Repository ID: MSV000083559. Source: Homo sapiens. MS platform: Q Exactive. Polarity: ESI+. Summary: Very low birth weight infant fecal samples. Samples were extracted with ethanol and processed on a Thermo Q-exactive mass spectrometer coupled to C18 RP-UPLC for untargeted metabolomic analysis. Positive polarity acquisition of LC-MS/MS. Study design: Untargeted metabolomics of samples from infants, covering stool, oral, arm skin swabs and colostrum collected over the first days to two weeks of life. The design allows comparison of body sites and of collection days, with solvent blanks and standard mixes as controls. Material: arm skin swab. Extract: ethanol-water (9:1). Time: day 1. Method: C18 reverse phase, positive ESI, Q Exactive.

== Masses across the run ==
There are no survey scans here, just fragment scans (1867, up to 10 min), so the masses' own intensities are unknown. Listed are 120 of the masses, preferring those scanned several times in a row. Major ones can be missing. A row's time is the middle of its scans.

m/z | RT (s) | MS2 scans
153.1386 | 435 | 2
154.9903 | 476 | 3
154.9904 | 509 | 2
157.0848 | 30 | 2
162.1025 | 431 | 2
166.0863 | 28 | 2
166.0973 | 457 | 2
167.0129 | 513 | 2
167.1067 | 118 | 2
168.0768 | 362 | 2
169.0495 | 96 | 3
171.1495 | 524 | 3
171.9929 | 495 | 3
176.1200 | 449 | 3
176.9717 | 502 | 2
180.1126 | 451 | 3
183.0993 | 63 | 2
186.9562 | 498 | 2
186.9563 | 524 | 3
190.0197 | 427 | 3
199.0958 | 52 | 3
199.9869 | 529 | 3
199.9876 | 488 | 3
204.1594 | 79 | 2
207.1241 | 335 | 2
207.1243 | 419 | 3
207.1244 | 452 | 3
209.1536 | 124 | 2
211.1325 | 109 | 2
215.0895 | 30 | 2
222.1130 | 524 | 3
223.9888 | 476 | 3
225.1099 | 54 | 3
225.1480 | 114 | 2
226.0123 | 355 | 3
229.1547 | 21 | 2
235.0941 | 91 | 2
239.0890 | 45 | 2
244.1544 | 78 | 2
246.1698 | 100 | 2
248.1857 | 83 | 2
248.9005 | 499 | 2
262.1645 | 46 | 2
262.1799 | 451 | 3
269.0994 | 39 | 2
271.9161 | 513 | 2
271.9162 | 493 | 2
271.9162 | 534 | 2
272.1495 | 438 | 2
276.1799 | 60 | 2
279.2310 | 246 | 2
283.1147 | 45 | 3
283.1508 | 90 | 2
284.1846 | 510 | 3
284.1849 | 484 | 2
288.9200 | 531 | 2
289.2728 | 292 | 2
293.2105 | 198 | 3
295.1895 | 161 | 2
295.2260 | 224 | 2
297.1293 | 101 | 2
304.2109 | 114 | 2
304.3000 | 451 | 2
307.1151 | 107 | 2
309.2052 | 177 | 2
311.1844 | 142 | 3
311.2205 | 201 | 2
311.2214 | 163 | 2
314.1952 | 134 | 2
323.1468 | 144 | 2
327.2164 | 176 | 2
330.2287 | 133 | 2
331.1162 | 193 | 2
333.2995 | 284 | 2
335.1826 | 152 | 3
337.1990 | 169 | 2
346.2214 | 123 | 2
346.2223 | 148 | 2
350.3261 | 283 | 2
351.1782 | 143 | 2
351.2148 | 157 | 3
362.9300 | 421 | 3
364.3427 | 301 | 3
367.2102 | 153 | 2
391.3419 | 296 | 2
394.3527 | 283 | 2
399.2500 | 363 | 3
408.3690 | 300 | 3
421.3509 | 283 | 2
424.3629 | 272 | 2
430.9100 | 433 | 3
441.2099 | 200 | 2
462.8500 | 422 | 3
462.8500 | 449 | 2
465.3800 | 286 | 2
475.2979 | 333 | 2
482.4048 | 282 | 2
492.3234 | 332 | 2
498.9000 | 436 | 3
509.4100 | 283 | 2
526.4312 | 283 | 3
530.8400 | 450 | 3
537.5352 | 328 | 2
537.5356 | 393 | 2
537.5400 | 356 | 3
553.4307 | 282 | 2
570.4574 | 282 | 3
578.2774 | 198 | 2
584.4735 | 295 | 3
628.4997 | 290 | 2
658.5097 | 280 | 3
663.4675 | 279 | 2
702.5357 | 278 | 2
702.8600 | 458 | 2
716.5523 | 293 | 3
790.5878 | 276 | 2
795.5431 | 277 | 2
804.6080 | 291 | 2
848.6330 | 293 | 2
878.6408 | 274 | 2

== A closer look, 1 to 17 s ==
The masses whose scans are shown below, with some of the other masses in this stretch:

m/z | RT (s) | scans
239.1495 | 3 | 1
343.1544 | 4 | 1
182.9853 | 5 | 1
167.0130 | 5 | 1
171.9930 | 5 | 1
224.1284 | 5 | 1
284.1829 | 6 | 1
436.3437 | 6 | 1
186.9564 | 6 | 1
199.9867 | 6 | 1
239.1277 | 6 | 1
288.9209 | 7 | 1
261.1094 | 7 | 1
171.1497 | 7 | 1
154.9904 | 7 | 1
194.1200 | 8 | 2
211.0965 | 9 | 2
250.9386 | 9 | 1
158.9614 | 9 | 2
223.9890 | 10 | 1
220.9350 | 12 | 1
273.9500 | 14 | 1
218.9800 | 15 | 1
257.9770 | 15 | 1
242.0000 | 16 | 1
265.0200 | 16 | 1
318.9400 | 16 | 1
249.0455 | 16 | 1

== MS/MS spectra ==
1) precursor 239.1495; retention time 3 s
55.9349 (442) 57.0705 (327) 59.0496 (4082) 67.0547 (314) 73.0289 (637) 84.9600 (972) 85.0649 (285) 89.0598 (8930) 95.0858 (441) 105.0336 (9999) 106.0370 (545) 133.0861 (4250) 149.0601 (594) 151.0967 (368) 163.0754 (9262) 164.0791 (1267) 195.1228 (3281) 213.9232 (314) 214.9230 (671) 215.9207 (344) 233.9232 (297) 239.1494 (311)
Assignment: [M+H]+ of C10H22O6; a weak lead is pentaethylene glycol, OCCOCCOCCOCCOCCO or something close to it.
Peak formulas, by exact mass: 59.0496: C3H7O+; 73.0289: C3H5O2+; 89.0598: C4H9O2+; 95.0858: C7H11+; 105.0336: C7H5O+; 133.0861: C6H13O3+; 195.1228: C8H19O5+ loss of C2H4O; 239.1494: precursor
Ranked candidates for C10H22O6 [M+H]+: 0.27 pentaethylene glycol, OCCOCCOCCOCCOCCO; 0.73 other

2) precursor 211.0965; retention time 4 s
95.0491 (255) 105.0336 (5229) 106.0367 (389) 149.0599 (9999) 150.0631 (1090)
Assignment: [M+H]+ of C11H14O4; a weak lead is 2-(2-Hydroxyethoxy)ethyl benzoate, O=C(OCCOCCO)c1ccccc1 or something close to it.
Peak formulas, by exact mass: 105.0336: C7H5O+; 149.0599: C9H9O2+ loss of C2H6O2
Ranked candidates for C11H14O4 [M+H]+: 0.44 2-(2-Hydroxyethoxy)ethyl benzoate, O=C(OCCOCCO)c1ccccc1; 0.56 other

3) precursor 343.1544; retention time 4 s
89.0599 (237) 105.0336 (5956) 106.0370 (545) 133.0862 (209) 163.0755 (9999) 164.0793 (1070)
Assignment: Tentatively Di(propylene glycol) dibenzoate, CC(COCC(C)OC(=O)c1ccccc1)OC(=O)c1ccccc1 (C20H22O5, [M+H]+). Class: Benzene and substituted derivatives.
Peak formulas, by exact mass: 105.0336: C7H5O+; 163.0755: C10H11O2+
Ranked candidates for C20H22O5 [M+H]+: 0.61 Di(propylene glycol) dibenzoate, CC(COCC(C)OC(=O)c1ccccc1)OC(=O)c1ccccc1; 0.11 2-(2-benzoyloxypropoxy)propyl benzoate, CC(COC(=O)c1ccccc1)OCC(C)OC(=O)c1ccccc1; 0.10 3-(3-benzoyloxypropoxy)propyl benzoate, O=C(OCCCOCCCOC(=O)c1ccccc1)c1ccccc1; 0.09 2-(1-benzoyloxypropan-2-yloxy)propyl benzoate, CC(COC(=O)c1ccccc1)OC(C)COC(=O)c1ccccc1; 0.09 other

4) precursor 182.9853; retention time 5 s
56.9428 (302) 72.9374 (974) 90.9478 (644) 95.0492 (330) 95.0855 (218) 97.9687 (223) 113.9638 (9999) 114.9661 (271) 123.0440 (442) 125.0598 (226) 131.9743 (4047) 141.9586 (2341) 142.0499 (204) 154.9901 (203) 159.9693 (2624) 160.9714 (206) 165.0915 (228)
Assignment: Reads as inorganic or metal-containing ion.

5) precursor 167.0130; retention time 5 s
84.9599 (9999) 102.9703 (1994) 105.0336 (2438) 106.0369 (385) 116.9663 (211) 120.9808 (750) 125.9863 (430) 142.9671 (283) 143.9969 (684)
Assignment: Reads as inorganic or metal-containing ion.

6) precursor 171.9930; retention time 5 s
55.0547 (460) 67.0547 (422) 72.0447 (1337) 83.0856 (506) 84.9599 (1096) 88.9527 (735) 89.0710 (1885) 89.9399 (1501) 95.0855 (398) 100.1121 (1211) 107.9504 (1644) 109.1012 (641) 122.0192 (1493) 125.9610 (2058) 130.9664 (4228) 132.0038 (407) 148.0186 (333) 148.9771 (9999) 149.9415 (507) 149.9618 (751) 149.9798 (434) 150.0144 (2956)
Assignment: Reads as inorganic or metal-containing ion.

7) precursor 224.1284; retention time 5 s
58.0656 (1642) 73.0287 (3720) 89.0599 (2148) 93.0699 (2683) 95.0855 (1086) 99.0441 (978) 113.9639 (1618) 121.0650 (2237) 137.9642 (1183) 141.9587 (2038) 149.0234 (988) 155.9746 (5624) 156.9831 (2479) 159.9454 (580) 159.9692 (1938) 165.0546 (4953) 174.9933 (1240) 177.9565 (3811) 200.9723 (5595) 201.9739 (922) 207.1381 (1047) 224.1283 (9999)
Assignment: Composition C12H18NO3+; not identified further. This scan alone may not settle the call.

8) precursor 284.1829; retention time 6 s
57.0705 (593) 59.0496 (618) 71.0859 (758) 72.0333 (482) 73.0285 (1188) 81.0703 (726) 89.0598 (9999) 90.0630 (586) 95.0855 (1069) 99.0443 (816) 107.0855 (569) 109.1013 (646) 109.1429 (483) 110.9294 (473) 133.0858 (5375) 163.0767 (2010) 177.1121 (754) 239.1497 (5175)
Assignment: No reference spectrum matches. Candidate ion formulas, none certain: C13H27NNaO4+, score 0.10. By mass alone: 89.0598 C4H9O2+, 81.0703 C6H9+, 73.0285 C3H5O2+, 71.0859 C5H11+, 59.0496 C3H7O+, 57.0705 C4H9+.

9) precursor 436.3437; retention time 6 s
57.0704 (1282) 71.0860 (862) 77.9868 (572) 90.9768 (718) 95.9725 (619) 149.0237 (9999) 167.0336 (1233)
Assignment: Ion C26H46NO4+, likely [M+NH4]+ of C26H42O4; structure open.
Peak formulas, by exact mass: 57.0704: C4H9+; 71.0860: C5H11+; 149.0237: C8H5O3+; 167.0336: C8H7O4+
Ranked candidates for C26H42O4 [M+NH4]+: 0.11 Dinonyl phthalate, CCCCCCCCCOC(=O)c1ccccc1C(=O)OCCCCCCCCC; 0.05 Octyl decyl phthalate, CCCCCCCCCCOC(=O)c1ccccc1C(=O)OCCCCCCCC; 0.04 1-O-heptyl 2-O-undecyl benzene-1,2-dicarboxylate, CCCCCCCCCCCOC(=O)c1ccccc1C(=O)OCCCCCCC; 0.03 bis(2-ethylheptyl) benzene-1,2-dicarboxylate, CCCCCC(CC)COC(=O)c1ccccc1C(=O)OCC(CC)CCCCC; 0.77 other

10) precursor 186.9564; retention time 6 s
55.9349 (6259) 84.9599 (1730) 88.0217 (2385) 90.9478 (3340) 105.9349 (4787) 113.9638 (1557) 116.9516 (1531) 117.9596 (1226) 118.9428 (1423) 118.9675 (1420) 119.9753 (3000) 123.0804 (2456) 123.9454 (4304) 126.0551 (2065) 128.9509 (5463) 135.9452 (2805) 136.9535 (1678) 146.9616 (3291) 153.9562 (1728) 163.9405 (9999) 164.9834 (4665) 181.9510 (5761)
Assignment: Reads as inorganic or metal-containing ion.

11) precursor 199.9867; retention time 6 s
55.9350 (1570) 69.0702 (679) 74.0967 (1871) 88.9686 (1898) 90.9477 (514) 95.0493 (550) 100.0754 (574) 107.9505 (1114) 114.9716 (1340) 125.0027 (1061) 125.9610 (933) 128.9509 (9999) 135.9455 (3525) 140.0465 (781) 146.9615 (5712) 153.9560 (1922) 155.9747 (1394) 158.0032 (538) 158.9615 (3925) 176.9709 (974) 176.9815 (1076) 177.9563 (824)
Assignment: Reads as inorganic or metal-containing ion.

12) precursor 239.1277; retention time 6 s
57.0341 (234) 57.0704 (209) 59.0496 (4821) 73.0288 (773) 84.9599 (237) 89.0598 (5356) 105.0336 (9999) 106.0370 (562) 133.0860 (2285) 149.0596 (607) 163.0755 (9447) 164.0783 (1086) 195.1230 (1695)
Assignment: Ion C13H19O4+, likely [M+H]+ of C13H18O4; structure open.
Peak formulas, by exact mass: 59.0496: C3H7O+; 73.0288: C3H5O2+; 89.0598: C4H9O2+; 105.0336: C7H5O+; 133.0860: C6H13O3+; 149.0596: C9H9O2+ loss of C4H10O2; 163.0755: C10H11O2+ loss of C3H8O2
Ranked candidates for C13H18O4 [M+H]+: 0.14 2-[2-(2-methoxyethoxy)ethoxy]-1-phenylethanone, COCCOCCOCC(=O)c1ccccc1; 0.09 1-(2-hydroxypropoxy)propan-2-yl benzoate, CC(O)COCC(C)OC(=O)c1ccccc1; 0.77 other

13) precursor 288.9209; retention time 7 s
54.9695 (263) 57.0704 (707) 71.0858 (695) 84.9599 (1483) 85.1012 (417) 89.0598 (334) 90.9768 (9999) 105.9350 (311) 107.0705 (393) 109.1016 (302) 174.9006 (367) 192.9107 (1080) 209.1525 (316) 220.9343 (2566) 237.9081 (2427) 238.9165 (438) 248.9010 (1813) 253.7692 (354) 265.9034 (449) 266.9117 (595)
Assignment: Reads as inorganic or metal-containing ion.

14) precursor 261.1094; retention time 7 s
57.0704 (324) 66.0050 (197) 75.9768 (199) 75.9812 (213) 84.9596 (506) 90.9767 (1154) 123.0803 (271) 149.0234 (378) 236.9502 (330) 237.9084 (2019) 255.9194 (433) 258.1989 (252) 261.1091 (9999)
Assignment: Composition C13H18NaO4+; not identified further. Another ion of the same compound would help confirm this.

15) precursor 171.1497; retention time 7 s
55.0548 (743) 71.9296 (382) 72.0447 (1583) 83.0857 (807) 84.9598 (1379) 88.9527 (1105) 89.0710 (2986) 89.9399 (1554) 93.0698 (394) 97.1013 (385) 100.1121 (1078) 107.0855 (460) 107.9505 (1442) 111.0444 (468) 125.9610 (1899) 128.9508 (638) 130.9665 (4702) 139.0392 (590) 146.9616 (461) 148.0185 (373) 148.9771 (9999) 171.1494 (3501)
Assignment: Best ion formula, uncertain: C9H19N2O+. Some main peaks are unassigned, so the spectrum may be mixed.

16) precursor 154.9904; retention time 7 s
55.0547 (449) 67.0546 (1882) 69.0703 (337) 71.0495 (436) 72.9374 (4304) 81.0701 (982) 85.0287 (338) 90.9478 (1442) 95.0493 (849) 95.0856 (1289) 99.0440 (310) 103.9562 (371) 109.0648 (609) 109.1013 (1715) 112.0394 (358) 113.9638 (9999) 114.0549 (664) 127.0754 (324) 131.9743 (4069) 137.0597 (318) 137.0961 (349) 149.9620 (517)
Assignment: Reads as iron adduct ion (FeC4H7N2O+).

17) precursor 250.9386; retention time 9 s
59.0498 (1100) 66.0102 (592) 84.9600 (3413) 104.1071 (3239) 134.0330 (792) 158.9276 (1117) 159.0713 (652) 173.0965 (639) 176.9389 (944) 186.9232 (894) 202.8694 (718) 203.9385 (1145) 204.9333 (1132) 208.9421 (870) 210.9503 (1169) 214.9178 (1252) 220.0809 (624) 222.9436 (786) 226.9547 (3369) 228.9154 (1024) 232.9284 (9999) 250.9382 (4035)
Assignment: Reads as inorganic or metal-containing ion.

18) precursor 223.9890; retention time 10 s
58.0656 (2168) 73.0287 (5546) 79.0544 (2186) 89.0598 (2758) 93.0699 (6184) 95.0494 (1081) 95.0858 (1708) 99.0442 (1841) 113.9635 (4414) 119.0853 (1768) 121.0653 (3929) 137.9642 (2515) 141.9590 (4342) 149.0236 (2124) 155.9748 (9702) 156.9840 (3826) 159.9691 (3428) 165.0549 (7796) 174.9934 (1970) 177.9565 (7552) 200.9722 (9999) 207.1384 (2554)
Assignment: Reads as inorganic or metal-containing ion. This scan alone may not settle the call.

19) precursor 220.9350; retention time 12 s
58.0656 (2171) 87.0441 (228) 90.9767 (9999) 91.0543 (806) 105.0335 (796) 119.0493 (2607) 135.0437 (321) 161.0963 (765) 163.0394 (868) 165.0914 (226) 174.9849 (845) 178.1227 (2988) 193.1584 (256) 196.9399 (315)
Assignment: Reads as inorganic or metal-containing ion. This scan alone may not settle the call.

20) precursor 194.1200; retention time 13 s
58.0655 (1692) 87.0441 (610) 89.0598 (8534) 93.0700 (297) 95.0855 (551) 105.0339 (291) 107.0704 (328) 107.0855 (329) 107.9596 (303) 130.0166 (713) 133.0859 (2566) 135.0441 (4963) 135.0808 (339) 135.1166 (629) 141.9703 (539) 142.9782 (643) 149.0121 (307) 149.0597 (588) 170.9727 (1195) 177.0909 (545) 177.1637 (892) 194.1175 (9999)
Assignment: Ion C11H16NO2+, likely [M+H]+ of C11H15NO2; structure open.
Peak formulas, by exact mass: 58.0655: C3H8N+; 87.0441: C4H7O2+; 95.0855: C7H11+ loss of C4H5NO2; 135.0441: C8H7O2+ loss of C3H9N; 135.1166: C10H15+ loss of CHNO2; 149.0597: C9H9O2+ loss of C2H7N; 177.0909: C11H13O2+ loss of NH3; 194.1175: precursor

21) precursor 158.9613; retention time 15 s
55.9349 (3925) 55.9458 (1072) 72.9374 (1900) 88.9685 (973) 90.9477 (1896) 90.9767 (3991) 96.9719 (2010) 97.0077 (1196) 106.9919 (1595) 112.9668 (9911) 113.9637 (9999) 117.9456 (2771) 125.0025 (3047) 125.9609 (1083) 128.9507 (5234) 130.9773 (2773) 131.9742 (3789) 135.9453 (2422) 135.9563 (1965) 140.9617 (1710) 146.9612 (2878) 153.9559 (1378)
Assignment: Reads as salt cluster ion.

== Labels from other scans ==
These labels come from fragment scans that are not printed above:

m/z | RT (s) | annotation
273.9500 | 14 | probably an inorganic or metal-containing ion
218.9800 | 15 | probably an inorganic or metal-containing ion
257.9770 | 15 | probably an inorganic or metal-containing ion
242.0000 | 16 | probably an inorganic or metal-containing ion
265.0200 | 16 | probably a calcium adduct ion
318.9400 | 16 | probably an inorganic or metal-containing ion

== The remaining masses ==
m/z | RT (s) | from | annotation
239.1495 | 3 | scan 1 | tentatively pentaethylene glycol or an isomer, C10H22O6 [M+H]+, usually a lab contaminant
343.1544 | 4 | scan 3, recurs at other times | tentatively Di(propylene glycol) dibenzoate, C20H22O5 [M+H]+, usually a lab contaminant (perhaps background, or a peak's tail)
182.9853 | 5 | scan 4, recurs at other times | probably an inorganic or metal-containing ion (perhaps background, or a peak's tail)
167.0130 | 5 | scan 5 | probably an inorganic or metal-containing ion
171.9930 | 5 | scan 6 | probably an inorganic or metal-containing ion
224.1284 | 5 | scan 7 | probably C12H18NO3+
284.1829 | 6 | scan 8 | not assigned
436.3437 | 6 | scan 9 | probably C26H42O4 [M+NH4]+
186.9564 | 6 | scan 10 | probably an inorganic or metal-containing ion
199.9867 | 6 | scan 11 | probably an inorganic or metal-containing ion
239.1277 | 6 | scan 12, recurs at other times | probably C13H18O4 [M+H]+ (perhaps background, or a peak's tail)
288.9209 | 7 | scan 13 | probably an inorganic or metal-containing ion
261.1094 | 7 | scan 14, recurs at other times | probably C13H18NaO4+ (perhaps background, or a peak's tail)
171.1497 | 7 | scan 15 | tentatively C9H19N2O+ (the spectrum may be mixed)
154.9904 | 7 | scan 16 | probably an iron adduct ion
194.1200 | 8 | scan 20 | probably C11H15NO2 [M+H]+
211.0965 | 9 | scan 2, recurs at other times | tentatively 2-(2-Hydroxyethoxy)ethyl benzoate or an isomer, C11H14O4 [M+H]+, usually a lab contaminant (perhaps background, or a peak's tail)
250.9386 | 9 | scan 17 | probably an inorganic or metal-containing ion
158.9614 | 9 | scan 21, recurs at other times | probably a salt cluster ion (perhaps background, or a peak's tail)
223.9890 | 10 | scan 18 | probably an inorganic or metal-containing ion
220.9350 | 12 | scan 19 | probably an inorganic or metal-containing ion
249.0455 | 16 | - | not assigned